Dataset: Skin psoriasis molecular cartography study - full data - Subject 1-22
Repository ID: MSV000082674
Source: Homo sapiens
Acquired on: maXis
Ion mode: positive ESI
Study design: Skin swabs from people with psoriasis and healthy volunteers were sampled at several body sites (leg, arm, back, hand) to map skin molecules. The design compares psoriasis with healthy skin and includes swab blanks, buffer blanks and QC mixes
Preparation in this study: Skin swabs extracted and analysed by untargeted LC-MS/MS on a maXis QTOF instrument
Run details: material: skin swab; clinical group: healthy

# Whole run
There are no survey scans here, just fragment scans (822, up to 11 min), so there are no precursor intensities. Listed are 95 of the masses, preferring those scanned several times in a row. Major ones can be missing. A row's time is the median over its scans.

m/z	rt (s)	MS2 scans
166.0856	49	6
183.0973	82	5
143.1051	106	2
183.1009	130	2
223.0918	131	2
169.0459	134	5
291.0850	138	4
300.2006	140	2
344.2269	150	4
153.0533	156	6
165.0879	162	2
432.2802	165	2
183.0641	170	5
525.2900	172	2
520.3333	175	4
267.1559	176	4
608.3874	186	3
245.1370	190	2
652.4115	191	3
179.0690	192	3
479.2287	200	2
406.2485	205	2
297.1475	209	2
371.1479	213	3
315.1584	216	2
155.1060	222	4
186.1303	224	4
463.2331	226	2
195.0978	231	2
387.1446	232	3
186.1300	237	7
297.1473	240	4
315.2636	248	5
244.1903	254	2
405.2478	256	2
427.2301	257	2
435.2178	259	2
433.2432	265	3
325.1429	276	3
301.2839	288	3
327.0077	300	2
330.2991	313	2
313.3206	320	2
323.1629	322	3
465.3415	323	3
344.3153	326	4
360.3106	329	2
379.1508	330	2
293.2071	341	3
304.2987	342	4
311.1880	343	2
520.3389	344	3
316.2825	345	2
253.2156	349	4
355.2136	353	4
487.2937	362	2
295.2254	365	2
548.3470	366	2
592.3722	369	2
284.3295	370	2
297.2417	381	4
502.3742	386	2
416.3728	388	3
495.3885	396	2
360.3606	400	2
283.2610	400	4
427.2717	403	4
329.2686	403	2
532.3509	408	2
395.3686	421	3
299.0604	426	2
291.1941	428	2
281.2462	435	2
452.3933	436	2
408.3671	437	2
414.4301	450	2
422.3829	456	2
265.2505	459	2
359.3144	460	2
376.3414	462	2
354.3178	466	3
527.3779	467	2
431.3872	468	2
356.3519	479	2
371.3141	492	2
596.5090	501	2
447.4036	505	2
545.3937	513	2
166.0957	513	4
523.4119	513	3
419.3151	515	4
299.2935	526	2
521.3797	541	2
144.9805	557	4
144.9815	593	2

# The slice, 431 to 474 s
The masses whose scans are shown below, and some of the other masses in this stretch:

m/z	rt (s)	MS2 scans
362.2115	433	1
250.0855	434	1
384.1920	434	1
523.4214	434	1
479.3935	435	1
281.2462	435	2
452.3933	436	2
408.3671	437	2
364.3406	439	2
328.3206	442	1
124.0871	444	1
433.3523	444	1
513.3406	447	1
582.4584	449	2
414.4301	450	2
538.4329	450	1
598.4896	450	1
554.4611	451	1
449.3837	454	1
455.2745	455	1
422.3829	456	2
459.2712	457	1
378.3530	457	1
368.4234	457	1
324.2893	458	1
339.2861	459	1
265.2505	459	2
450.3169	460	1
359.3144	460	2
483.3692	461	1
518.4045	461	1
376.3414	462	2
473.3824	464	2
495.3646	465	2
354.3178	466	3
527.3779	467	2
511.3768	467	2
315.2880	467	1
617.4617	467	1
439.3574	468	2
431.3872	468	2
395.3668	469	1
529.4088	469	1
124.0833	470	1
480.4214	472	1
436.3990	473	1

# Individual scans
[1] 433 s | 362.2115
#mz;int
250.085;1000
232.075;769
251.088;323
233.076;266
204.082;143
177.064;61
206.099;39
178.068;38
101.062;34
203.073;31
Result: C24H28NO2+; most likely C24H27NO2 as [M+H]+. No structure assigned. Class: Benzene and substituted derivatives. This scan alone may not settle the call.
Annotated peaks:
- m/z 250.085 C16H12NO2+
- m/z 232.075 C16H10NO+
Chance of each structure for C24H27NO2 [M+H]+:
- 0.31 Octocrylene, CCCCC(CC)COC(=O)C(C#N)=C(c1ccccc1)c1ccccc1
- 0.03 octan-2-yl 2-cyano-3,3-diphenylprop-2-enoate, CCCCCCC(C)OC(=O)C(C#N)=C(c1ccccc1)c1ccccc1
- 0.66 something else

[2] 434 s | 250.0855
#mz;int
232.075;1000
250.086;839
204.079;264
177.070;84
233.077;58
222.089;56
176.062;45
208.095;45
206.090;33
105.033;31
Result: Tentatively 2-Cyano-3,3-diphenylacrylic acid, N#CC(C(=O)O)=C(c1ccccc1)c1ccccc1 (C16H11NO2, [M+H]+).
Annotated peaks:
- m/z 250.086 C16H12NO2+ precursor
- m/z 232.075 C16H10NO+
- m/z 222.089 C15H12NO+
- m/z 204.079 C15H10N+
- m/z 177.070 C14H9+
Chance of each structure for C16H11NO2 [M+H]+:
- 0.66 2-Cyano-3,3-diphenylacrylic acid, N#CC(C(=O)O)=C(c1ccccc1)c1ccccc1
- 0.34 something else

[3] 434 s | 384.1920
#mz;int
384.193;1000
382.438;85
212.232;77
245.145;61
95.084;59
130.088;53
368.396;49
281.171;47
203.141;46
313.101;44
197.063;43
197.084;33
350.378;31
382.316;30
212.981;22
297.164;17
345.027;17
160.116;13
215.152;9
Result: Elutes with scan 1, and the two masses fit one molecule, C24H27NO2, as [M+H]+ there and [M+Na]+ here. That would make the ion C24H27NNaO2+.

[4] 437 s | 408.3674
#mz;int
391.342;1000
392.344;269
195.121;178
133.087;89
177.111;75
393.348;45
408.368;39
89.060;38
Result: [M+NH4]+ of C22H46O5; a weak lead is 2-[2-[2-(2-tetradecoxyethoxy)ethoxy]ethoxy]ethanol, CCCCCCCCCCCCCCOCCOCCOCCOCCO or something close to it. Class: Organooxygen compounds.
Annotated peaks:
- m/z 408.368 C22H50NO5+ precursor
- m/z 391.342 C22H47O5+
- m/z 195.121 C8H19O5+

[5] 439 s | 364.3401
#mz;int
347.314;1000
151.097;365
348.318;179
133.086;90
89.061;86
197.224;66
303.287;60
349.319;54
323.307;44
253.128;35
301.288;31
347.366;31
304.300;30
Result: C20H46NO4+; most likely C20H42O4 as [M+NH4]+. No structure assigned. This scan alone may not settle the call.
Annotated peaks:
- m/z 347.314 C20H43O4+
- m/z 303.287 C18H39O3+
- m/z 151.097 C6H15O4+
Chance of each structure for C20H42O4 [M+NH4]+:
- 0.36 2-[2-(2-tetradecoxyethoxy)ethoxy]ethanol, CCCCCCCCCCCCCCOCCOCCOCCO
- 0.03 CC(C)CCCCCCCCCCCOCCOCCOCCO (in silico)
- 0.61 something else

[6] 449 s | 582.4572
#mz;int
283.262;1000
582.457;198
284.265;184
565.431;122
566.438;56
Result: Likely CCCCCCCCCCCCCCCC(=O)OCCOCCOCCOCCOCCOCCOCCO or a close isomer (C30H60O9, [M+NH4]+). Class: Fatty Acyls.
Annotated peaks:
- m/z 582.457 C30H64NO9+ precursor
- m/z 565.431 C30H61O9+
- m/z 283.262 C18H35O2+

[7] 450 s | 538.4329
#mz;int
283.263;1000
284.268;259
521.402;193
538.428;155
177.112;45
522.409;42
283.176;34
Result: Likely CCCCCCCCCCCCCCCC(=O)OCCOCCOCCOCCOCCOCCO or a close isomer (C28H56O8, [M+NH4]+). Class: Fatty Acyls.
Annotated peaks:
- m/z 538.428 C28H60NO8+ precursor
- m/z 521.402 C28H57O8+
- m/z 283.263 C18H35O2+

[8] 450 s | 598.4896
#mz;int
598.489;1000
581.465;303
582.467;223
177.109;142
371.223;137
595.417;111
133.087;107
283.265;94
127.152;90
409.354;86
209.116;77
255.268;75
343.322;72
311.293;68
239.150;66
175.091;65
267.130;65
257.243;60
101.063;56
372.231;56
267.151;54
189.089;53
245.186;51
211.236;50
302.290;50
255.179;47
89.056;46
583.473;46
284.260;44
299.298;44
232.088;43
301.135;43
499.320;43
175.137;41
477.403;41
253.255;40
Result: Tentative composition C31H68NO9+. This scan alone may not settle the call.

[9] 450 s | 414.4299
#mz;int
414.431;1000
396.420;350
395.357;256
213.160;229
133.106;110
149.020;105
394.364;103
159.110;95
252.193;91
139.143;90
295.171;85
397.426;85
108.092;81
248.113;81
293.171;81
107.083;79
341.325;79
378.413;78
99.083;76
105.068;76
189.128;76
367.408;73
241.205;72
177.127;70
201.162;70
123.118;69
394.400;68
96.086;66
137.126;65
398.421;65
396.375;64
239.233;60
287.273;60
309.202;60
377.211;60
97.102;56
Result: Tentative composition C26H56NO2+.

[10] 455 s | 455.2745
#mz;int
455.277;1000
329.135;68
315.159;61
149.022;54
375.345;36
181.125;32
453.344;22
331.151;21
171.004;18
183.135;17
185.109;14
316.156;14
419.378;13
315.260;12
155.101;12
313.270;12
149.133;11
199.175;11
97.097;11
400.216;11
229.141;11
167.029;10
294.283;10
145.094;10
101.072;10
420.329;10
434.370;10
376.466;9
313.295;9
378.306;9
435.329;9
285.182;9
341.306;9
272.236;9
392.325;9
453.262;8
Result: Tentative composition C26H40NaO5+. Another ion of the same compound would help confirm this.

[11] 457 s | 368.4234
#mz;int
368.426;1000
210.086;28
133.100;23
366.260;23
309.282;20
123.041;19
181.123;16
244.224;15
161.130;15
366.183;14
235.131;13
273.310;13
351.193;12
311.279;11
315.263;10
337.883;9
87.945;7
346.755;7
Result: Tentative composition C25H54N+. This scan alone may not settle the call.

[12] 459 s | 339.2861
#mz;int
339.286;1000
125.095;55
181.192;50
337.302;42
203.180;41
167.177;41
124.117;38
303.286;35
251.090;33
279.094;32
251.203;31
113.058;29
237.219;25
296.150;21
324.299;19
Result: Tentative composition C21H39O3+. This scan alone may not settle the call.

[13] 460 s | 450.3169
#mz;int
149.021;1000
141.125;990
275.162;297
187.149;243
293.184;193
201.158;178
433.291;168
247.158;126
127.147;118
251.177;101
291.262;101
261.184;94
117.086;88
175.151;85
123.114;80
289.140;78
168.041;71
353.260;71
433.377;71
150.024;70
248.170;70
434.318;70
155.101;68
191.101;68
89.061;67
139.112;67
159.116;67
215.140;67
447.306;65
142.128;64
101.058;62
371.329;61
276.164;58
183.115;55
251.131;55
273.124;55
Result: Mass differences fit NH3 to 433.291. Fragments with one fitting formula: 127.147 C9H19+. No formula scored well. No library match.

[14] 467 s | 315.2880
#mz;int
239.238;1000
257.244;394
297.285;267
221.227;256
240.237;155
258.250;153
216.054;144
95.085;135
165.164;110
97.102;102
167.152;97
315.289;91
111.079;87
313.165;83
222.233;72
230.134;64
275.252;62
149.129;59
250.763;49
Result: C19H39O3+; most likely C19H38O3 as [M+H]+. No structure assigned.

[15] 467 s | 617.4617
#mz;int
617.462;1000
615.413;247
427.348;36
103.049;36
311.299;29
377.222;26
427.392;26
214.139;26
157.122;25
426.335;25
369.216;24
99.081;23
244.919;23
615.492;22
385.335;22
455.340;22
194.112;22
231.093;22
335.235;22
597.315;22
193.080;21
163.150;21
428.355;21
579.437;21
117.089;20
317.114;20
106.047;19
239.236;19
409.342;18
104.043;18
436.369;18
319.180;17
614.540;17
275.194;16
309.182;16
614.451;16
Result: Tentative composition C32H66NaO9+. Another ion of the same compound would help confirm this.

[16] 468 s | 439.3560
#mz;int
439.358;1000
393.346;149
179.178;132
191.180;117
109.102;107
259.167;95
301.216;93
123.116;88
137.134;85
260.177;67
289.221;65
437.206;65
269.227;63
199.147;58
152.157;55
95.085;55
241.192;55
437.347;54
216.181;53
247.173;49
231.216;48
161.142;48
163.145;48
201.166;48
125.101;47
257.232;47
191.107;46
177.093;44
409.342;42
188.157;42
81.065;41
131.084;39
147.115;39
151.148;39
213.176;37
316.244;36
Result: Composition C30H47O2+; not identified further.

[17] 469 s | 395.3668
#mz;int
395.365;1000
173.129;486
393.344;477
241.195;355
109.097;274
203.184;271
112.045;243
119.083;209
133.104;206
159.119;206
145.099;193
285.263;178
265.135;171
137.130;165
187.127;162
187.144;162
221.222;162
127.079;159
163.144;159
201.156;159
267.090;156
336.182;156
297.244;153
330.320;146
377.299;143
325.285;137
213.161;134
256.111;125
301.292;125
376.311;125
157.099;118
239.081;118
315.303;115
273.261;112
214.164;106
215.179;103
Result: Tentative composition C29H47+. Much of the strong signal is not assigned to this ion.

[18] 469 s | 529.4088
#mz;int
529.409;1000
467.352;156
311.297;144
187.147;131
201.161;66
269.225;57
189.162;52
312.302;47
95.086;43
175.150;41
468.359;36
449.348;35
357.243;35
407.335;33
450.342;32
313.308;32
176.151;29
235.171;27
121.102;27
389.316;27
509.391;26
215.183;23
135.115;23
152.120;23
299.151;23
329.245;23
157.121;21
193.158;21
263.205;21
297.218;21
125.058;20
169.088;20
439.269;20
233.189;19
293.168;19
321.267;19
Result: Composition C28H58NaO7+; not identified further. Another ion of the same compound would help confirm this.

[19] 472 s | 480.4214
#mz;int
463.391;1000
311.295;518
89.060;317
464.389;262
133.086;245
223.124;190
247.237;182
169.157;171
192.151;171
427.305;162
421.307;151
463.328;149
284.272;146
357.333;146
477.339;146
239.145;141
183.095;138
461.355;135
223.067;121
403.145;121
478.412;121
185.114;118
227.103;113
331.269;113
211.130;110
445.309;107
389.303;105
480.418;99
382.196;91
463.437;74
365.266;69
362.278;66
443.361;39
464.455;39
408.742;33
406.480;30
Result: Tentative composition C26H58NO6+. This scan alone may not settle the call.

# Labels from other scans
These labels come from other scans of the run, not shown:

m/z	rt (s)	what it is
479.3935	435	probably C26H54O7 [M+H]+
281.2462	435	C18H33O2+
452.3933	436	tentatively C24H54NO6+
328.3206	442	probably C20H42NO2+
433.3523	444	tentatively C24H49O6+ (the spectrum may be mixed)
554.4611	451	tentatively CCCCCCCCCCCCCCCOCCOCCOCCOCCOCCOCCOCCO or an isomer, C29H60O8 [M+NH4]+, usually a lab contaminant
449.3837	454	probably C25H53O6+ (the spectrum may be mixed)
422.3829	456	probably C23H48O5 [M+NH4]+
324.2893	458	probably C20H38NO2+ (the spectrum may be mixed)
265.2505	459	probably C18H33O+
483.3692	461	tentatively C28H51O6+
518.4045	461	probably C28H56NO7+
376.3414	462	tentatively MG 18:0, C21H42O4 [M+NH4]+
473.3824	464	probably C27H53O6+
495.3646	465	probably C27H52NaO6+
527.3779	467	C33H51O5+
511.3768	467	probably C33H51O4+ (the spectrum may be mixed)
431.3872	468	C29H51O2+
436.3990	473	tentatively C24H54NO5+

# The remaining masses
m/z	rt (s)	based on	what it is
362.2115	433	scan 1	probably C24H27NO2 [M+H]+
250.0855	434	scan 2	tentatively 2-Cyano-3,3-diphenylacrylic acid, C16H11NO2 [M+H]+
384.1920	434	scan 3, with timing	probably [M+Na]+ of the molecule that gives 362.2115 (C24H27NO2)
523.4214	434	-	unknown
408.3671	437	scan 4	tentatively 2-[2-[2-(2-tetradecoxyethoxy)ethoxy]ethoxy]ethanol or an isomer, C22H46O5 [M+NH4]+, usually a lab contaminant
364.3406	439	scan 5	probably C20H42O4 [M+NH4]+
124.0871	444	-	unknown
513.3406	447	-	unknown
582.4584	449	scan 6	likely CCCCCCCCCCCCCCCC(=O)OCCOCCOCCOCCOCCOCCOCCO or an isomer, C30H60O9 [M+NH4]+, usually a lab contaminant
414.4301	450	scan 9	tentatively C26H56NO2+
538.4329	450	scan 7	likely CCCCCCCCCCCCCCCC(=O)OCCOCCOCCOCCOCCOCCO or an isomer, C28H56O8 [M+NH4]+, usually a lab contaminant
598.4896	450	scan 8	tentatively C31H68NO9+
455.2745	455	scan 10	tentatively C26H40NaO5+
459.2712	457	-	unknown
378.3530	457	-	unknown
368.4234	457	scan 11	tentatively C25H54N+
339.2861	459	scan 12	tentatively C21H39O3+
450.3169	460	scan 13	unknown
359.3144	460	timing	probably [M+H]+ of the molecule that gives 376.3414 (tentatively MG 18:0)
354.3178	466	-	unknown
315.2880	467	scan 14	probably C19H38O3 [M+H]+
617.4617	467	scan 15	tentatively C32H66NaO9+
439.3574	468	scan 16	probably C30H47O2+
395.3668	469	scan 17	tentatively C29H47+ (the spectrum may be mixed)
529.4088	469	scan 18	probably C28H58NaO7+
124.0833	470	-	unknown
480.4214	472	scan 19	tentatively C26H58NO6+

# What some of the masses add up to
- At 433 s, 2 masses probably come from one molecule, C24H27NO2: 362.2115 [M+H]+ and 384.1920 [M+Na]+.
- At 462 s, 2 masses probably come from one molecule, tentatively MG 18:0 (C21H42O4): 376.3414 [M+NH4]+ and 359.3144 [M+H]+.